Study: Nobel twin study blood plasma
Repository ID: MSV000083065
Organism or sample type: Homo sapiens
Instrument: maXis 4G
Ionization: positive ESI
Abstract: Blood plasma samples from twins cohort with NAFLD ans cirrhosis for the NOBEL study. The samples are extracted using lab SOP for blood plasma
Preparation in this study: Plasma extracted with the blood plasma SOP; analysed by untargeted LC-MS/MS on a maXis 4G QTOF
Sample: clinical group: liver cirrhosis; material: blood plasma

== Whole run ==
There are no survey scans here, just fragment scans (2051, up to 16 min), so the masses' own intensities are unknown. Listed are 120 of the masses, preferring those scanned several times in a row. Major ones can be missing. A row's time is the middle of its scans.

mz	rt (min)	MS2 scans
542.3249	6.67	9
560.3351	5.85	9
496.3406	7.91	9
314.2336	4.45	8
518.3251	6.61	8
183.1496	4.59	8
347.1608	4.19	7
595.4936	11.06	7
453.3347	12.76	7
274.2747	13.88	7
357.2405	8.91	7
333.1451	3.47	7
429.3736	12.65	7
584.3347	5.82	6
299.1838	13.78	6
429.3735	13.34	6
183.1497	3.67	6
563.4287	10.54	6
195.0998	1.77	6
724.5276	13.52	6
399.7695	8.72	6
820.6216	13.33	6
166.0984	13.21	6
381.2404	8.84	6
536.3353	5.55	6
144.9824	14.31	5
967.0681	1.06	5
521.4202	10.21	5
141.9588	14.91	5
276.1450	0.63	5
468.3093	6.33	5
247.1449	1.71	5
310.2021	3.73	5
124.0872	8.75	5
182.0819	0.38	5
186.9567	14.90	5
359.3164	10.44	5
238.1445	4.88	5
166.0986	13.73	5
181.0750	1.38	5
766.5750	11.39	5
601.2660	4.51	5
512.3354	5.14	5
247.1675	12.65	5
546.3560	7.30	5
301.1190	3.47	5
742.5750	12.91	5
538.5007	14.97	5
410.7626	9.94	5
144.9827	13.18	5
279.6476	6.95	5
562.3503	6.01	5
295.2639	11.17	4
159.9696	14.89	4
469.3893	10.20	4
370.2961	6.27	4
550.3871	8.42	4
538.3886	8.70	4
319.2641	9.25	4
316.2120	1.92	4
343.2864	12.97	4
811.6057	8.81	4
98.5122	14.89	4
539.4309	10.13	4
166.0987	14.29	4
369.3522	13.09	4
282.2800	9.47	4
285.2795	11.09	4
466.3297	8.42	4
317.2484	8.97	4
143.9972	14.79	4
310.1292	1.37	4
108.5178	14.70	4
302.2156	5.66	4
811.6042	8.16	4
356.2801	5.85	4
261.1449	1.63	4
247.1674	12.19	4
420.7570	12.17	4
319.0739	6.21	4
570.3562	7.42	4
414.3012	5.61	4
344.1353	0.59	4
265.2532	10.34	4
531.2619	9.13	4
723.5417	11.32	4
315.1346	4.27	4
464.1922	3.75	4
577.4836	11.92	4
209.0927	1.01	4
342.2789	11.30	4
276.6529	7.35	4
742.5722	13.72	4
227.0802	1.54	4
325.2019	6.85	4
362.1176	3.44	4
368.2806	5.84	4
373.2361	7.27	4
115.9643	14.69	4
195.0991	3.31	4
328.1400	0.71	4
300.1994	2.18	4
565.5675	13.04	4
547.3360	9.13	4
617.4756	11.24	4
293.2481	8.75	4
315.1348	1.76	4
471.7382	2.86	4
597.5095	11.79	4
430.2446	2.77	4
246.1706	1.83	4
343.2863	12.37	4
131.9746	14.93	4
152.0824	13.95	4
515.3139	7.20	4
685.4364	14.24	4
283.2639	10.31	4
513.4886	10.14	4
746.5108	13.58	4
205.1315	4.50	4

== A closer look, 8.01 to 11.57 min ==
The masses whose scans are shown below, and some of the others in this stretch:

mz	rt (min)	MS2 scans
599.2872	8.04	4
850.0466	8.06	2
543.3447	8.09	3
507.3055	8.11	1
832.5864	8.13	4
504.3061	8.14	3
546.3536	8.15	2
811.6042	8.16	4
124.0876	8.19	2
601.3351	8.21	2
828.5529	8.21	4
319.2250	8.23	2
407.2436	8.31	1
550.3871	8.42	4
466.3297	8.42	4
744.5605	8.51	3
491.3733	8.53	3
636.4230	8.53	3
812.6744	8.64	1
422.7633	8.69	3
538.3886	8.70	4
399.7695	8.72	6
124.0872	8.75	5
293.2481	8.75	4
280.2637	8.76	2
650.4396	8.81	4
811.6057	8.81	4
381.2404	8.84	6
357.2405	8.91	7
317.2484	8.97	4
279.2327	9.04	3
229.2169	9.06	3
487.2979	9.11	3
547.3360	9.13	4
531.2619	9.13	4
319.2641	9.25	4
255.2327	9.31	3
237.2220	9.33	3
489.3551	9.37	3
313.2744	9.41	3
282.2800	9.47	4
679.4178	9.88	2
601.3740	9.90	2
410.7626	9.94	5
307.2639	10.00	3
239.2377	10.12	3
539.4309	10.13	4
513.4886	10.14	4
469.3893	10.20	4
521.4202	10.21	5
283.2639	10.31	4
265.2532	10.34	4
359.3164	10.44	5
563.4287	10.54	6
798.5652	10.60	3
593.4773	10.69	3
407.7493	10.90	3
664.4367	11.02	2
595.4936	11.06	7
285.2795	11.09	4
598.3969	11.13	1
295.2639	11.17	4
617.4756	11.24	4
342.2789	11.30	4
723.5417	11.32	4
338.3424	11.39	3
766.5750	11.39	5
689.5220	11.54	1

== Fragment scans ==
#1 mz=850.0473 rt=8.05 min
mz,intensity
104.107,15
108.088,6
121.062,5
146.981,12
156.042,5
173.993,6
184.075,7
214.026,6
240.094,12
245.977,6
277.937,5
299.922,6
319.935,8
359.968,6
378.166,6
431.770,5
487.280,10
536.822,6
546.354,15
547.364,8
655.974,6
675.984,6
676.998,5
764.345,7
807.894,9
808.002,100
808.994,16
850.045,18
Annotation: Losses from the precursor: C3H6 to 808.002. Low-mass fragments fit 104.107 C5H14NO+. Often a marker: 104.107 (choline); isomers are possible.

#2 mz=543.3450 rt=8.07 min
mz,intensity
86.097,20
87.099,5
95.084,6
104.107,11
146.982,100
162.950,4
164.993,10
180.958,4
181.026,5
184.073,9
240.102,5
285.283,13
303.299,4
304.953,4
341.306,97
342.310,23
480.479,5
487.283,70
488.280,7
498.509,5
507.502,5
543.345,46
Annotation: Losses from the precursor: C4H8 to 487.283. Low-mass fragments fit 104.107 C5H14NO+, 86.097 C5H12N+.

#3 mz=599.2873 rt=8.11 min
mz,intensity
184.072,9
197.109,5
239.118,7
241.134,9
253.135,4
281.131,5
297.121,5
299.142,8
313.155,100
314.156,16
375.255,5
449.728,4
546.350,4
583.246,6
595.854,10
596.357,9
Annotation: Tentative composition C34H39N4O6+.
Fragment ions: 184.072 C7H10N3O3+; 239.118 C15H15N2O+; 241.134 C15H17N2O+; 253.135 C16H17N2O+; 297.121 C12H17N4O5+; 313.155 C18H21N2O3+
Structure candidates for C34H38N4O6 [M+H]+, most likely first: C=CC1=C(C)C(=O)NC1=Cc1[nH]c(C(C)c2[nH]c(C=C3NC(=O)C(C)=C3C=C)c(C)c2CCC(=O)O)c(CCC(=O)O)c1C 0.07; C=CC1=C(C)C(=Cc2[nH]c(Cc3[nH]c(C=C4NC(=O)C(C)=C4C=C)c(C)c3CCC(=O)O)c(CCC(=O)OC)c2C)NC1=O 0.04; other 0.89

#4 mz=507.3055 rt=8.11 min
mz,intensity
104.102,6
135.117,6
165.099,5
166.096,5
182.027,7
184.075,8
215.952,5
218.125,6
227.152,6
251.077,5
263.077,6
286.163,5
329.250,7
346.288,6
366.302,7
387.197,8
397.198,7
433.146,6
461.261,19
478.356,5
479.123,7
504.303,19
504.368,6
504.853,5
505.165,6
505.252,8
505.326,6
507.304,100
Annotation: Low-mass fragments fit 135.117 C10H15+.

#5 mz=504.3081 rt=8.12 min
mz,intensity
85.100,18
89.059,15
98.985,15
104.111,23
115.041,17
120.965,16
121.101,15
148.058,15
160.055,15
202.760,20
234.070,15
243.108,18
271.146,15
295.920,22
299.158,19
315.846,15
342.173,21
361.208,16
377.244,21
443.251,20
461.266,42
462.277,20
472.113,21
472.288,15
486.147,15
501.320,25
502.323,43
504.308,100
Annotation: The ion is C23H48NNaO7P+. A better scan would help confirm this.

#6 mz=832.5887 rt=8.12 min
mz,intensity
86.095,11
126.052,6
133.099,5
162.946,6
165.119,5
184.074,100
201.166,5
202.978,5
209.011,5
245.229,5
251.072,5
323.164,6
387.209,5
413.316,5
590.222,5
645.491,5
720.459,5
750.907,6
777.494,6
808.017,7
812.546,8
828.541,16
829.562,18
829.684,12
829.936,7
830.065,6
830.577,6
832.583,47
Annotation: Probably PC 40:7, C48H82NO8P, as [M+H]+.
Fragment ions: 184.074 C5H15NO4P+; 201.166 C15H21+; 245.229 C18H29+; 251.072 C16H11O3+; 387.209 C23H32O3P+; 720.459 C40H67NO8P+ (C8H16 lost)

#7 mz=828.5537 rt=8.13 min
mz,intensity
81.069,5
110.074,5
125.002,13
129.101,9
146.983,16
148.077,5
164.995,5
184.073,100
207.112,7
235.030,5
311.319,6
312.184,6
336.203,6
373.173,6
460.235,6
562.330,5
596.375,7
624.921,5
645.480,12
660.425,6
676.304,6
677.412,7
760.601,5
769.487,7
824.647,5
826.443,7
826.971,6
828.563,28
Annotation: Ion C48H79NO8P+, likely [M+H]+ of C48H78NO8P; structure open.
Fragment ions: 81.069 C6H9+; 148.077 C9H10NO+; 164.995 C4H6O5P+; 184.073 C5H15NO4P+; 562.330 C31H49NO6P+; 596.375 C32H55NO7P+; 769.487 C45H70O8P+ (C3H9N lost); 828.563 C48H79NO8P+ (precursor)

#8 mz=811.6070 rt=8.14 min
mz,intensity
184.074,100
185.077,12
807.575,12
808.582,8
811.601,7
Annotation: Probably PC 38:4, C46H84NO8P, as [M+H]+. What was isolated is the M+1 isotope of that ion.

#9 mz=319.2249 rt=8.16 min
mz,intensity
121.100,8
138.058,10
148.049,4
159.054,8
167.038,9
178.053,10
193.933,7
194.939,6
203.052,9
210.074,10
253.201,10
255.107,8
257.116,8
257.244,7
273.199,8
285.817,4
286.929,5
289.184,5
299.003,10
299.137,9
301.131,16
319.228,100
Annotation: Tentative composition C20H31O3+. A better scan would help confirm this.

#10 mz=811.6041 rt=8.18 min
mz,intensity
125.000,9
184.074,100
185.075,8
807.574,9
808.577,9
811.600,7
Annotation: Probably PC 38:4, C46H84NO8P, as [M+H]+. What was isolated is the M+1 isotope of that ion.

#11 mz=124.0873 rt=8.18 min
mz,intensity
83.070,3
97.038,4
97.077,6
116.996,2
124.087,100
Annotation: Ion C6H10N3+, likely [M+H]+ of C6H9N3; structure open.

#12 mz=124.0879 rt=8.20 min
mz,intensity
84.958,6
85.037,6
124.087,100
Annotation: Tentative composition C6H10N3+. A better scan would help confirm this.

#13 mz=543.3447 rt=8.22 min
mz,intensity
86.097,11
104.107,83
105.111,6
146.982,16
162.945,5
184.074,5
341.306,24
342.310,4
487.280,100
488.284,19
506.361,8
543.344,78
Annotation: Losses from the precursor: C4H8 to 487.280. Low-mass fragments fit 104.107 C5H14NO+, 86.097 C5H12N+. Often a marker: 104.107 (choline); isomers are possible.

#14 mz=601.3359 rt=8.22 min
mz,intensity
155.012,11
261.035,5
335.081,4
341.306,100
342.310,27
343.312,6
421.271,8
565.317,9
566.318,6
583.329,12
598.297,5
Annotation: Probably LPI 18:0, C27H53O12P, as [M+H]+.
Fragment ions: 341.306 C21H41O3+; 421.271 C21H42O6P+ (C6H12O6 lost); 565.317 C27H50O10P+ (2 H2O lost); 583.329 C27H52O11P+ (H2O lost)

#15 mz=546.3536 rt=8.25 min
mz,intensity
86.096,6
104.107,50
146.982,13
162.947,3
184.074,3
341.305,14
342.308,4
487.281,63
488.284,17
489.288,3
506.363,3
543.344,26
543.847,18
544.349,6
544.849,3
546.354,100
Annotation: Tentatively the lipid LPC 18:0 (C26H54NO7P, [M+Na]+).
Fragment ions: 86.096 C5H12N+; 104.107 C5H14NO+; 146.982 C2H5NaO4P+; 341.305 C21H41O3+; 487.281 C23H45NaO7P+ (C3H9N lost); 506.363 C26H53NO6P+ (HNaO lost); 546.354 C26H54NNaO7P+ (precursor)

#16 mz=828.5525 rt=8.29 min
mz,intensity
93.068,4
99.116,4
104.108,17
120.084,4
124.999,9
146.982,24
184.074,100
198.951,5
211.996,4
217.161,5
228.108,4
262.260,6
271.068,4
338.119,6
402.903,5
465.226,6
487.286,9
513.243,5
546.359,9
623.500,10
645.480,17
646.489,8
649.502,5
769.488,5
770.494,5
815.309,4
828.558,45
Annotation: Ion C48H79NO8P+, likely [M+H]+ of C48H78NO8P; structure open. Likely class: Glycerophospholipids.
Fragment ions: 104.108 C5H14NO+; 124.999 C2H6O4P+; 184.074 C5H15NO4P+; 211.996 C4H7NO7P+; 338.119 C23H16NO2+; 513.243 C29H38O6P+; 828.558 C48H79NO8P+ (precursor)

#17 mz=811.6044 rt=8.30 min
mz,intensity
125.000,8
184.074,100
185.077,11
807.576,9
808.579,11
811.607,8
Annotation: Probably PC 38:4, C46H84NO8P, as [M+H]+. What was isolated is the M+1 isotope of that ion.

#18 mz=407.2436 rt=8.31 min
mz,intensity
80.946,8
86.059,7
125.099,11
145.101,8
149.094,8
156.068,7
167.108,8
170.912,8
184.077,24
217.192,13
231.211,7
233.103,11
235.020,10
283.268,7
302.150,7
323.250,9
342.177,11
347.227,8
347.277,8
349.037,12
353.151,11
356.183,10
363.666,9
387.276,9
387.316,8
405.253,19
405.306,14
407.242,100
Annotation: Losses from the precursor: C6H8O6 to 231.211. Low-mass fragments fit 145.101 C11H13+, 86.059 C4H8NO+.

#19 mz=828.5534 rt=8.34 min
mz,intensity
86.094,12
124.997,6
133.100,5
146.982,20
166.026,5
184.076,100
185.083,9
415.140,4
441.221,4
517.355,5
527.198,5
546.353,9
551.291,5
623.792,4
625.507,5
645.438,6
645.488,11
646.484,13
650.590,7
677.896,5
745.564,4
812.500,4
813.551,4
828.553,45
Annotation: Ion C48H79NO8P+, likely [M+H]+ of C48H78NO8P; structure open.
Fragment ions: 166.026 C4H9NO4P+; 184.076 C12H10NO+; 650.590 C44H76NO2+ (C4H3O6P lost); 828.553 C48H79NO8P+ (precursor)

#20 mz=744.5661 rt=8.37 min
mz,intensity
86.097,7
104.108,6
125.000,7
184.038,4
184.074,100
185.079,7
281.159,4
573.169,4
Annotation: Tentative composition C40H79N3O7P+.
Fragment ions: 86.097 C5H12N+; 125.000 C2H6O4P+; 184.038 C4H11NO5P+; 184.074 C5H15NO4P+

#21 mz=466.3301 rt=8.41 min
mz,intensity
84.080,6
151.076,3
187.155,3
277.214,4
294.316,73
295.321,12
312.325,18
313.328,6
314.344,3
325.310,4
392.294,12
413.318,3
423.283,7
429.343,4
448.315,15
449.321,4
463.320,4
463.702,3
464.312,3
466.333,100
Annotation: Ion C23H49NO6P+, likely [M+H]+ of C23H48NO6P; structure open.
Fragment ions: 84.080 C5H10N+; 151.076 C9H11O2+; 294.316 C20H40N+ (C3H9O6P lost); 312.325 C20H42NO+ (C3H7O5P lost); 314.344 C20H44NO+ (C3H5O5P lost); 325.310 C21H41O2+ (C2H8NO4P lost); 392.294 C20H43NO4P+ (C3H6O2 lost); 466.333 C23H49NO6P+ (precursor)

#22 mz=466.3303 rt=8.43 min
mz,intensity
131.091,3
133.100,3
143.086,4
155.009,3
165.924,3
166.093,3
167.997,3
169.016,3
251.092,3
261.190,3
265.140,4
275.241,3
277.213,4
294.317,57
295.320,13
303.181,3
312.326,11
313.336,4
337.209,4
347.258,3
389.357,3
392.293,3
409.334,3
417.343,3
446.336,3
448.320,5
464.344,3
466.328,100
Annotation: Probably LPE O-18:1, C23H48NO6P, as [M+H]+.
Fragment ions: 143.086 C11H11+; 294.317 C20H40N+ (C3H9O6P lost); 312.326 C20H42NO+ (C3H7O5P lost); 347.258 C22H35O3+; 392.293 C20H43NO4P+ (C3H6O2 lost); 448.320 C23H47NO5P+ (H2O lost); 466.328 C23H49NO6P+ (precursor)

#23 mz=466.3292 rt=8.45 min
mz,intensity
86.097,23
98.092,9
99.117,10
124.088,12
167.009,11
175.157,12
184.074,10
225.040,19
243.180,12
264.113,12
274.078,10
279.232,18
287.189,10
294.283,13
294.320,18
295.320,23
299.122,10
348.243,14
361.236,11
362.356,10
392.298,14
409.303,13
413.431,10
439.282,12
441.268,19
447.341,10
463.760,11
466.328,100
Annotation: The ion is C23H49NO6P+. A better scan would help confirm this.

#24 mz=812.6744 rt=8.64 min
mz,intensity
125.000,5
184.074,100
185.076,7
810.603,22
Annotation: Probably SM 42:3;O2, C47H91N2O6P, as [M+H]+. What was isolated is the M+1 isotope of that ion.

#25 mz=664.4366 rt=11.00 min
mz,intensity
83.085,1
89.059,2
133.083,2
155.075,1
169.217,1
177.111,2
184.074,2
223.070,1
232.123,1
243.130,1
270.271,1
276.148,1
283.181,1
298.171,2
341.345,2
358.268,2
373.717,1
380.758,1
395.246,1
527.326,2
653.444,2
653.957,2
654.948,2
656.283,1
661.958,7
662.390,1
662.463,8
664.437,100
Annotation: Low-mass fragments fit 89.059 C4H9O2+, 83.085 C6H11+. Often a marker: 89.059 (polyethylene glycol unit); isomers are possible.

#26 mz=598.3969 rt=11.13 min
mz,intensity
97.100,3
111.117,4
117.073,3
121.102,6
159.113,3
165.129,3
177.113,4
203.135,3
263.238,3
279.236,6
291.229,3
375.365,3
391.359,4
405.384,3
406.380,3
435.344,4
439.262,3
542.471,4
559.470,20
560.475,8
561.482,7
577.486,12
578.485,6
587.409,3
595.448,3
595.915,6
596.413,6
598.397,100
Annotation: Low-mass fragments fit 121.102 C9H13+, 111.117 C8H15+, 97.100 C7H13+.

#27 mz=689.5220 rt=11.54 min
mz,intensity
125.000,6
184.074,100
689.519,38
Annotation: Ion C37H74N2O7P+, likely [M+H]+ of C37H73N2O7P; structure open.
Fragment ions: 125.000 C2H6O4P+; 184.074 C5H15NO4P+; 689.519 C37H74N2O7P+ (precursor)

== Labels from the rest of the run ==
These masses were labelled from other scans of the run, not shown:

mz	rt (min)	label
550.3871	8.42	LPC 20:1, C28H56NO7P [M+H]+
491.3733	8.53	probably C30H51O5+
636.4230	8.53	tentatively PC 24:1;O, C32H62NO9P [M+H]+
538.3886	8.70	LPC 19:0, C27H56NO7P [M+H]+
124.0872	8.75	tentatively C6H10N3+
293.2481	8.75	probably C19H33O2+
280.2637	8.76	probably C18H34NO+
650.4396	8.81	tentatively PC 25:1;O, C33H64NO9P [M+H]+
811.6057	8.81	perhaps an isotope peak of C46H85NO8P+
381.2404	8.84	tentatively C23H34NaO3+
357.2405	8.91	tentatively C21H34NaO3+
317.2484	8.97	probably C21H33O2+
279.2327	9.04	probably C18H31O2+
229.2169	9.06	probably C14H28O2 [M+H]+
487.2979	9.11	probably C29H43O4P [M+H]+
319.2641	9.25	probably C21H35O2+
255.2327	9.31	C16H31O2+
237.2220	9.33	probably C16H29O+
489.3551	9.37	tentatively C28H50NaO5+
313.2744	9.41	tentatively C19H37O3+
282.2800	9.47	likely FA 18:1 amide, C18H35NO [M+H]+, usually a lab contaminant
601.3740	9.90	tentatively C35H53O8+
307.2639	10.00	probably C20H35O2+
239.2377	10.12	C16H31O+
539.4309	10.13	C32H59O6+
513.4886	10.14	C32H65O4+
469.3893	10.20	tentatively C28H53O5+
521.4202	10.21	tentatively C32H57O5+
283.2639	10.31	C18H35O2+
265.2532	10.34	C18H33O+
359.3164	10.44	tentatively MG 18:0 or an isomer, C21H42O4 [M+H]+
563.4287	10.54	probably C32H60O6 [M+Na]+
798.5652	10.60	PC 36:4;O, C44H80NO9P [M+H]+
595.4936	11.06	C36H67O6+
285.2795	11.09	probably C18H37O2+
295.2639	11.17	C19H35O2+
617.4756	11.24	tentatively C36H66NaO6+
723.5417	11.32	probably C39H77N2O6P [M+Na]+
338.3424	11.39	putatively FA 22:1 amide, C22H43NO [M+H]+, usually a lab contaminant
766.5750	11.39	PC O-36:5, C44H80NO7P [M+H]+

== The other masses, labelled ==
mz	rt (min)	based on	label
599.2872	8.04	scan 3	tentatively C34H39N4O6+
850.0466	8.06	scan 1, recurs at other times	unknown (perhaps background, or a peak's tail)
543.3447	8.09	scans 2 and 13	unknown
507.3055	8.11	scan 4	unknown
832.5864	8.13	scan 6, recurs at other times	likely PC 40:7, C48H82NO8P [M+H]+ (perhaps background, or a peak's tail)
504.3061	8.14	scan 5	probably C23H48NNaO7P+
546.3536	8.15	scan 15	tentatively LPC 18:0, C26H54NO7P [M+Na]+
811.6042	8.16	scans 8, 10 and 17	perhaps an isotope peak of C46H85NO8P+
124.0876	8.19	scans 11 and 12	probably C6H9N3 [M+H]+
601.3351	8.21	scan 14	likely LPI 18:0, C27H53O12P [M+H]+
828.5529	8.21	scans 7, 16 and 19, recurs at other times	probably C48H78NO8P [M+H]+ (perhaps background, or a peak's tail)
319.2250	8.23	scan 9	tentatively C20H31O3+
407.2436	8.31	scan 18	unknown
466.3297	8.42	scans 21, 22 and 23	likely LPE O-18:1, C23H48NO6P [M+H]+
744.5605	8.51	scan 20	tentatively C40H79N3O7P+
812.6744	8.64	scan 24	perhaps an isotope peak of C47H92N2O6P+
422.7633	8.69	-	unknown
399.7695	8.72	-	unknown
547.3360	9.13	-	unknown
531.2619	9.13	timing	probably [M+2Na-H]+ of the molecule that gives 487.2979 (C29H43O4P)
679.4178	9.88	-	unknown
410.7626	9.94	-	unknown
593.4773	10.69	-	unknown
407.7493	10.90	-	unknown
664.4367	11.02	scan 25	unknown
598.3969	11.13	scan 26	unknown
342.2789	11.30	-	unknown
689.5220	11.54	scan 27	probably C37H73N2O7P [M+H]+

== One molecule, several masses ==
- At 9.11 min, 2 masses probably come from one molecule, C29H43O4P: 487.2979 [M+H]+ and 531.2619 [M+2Na-H]+.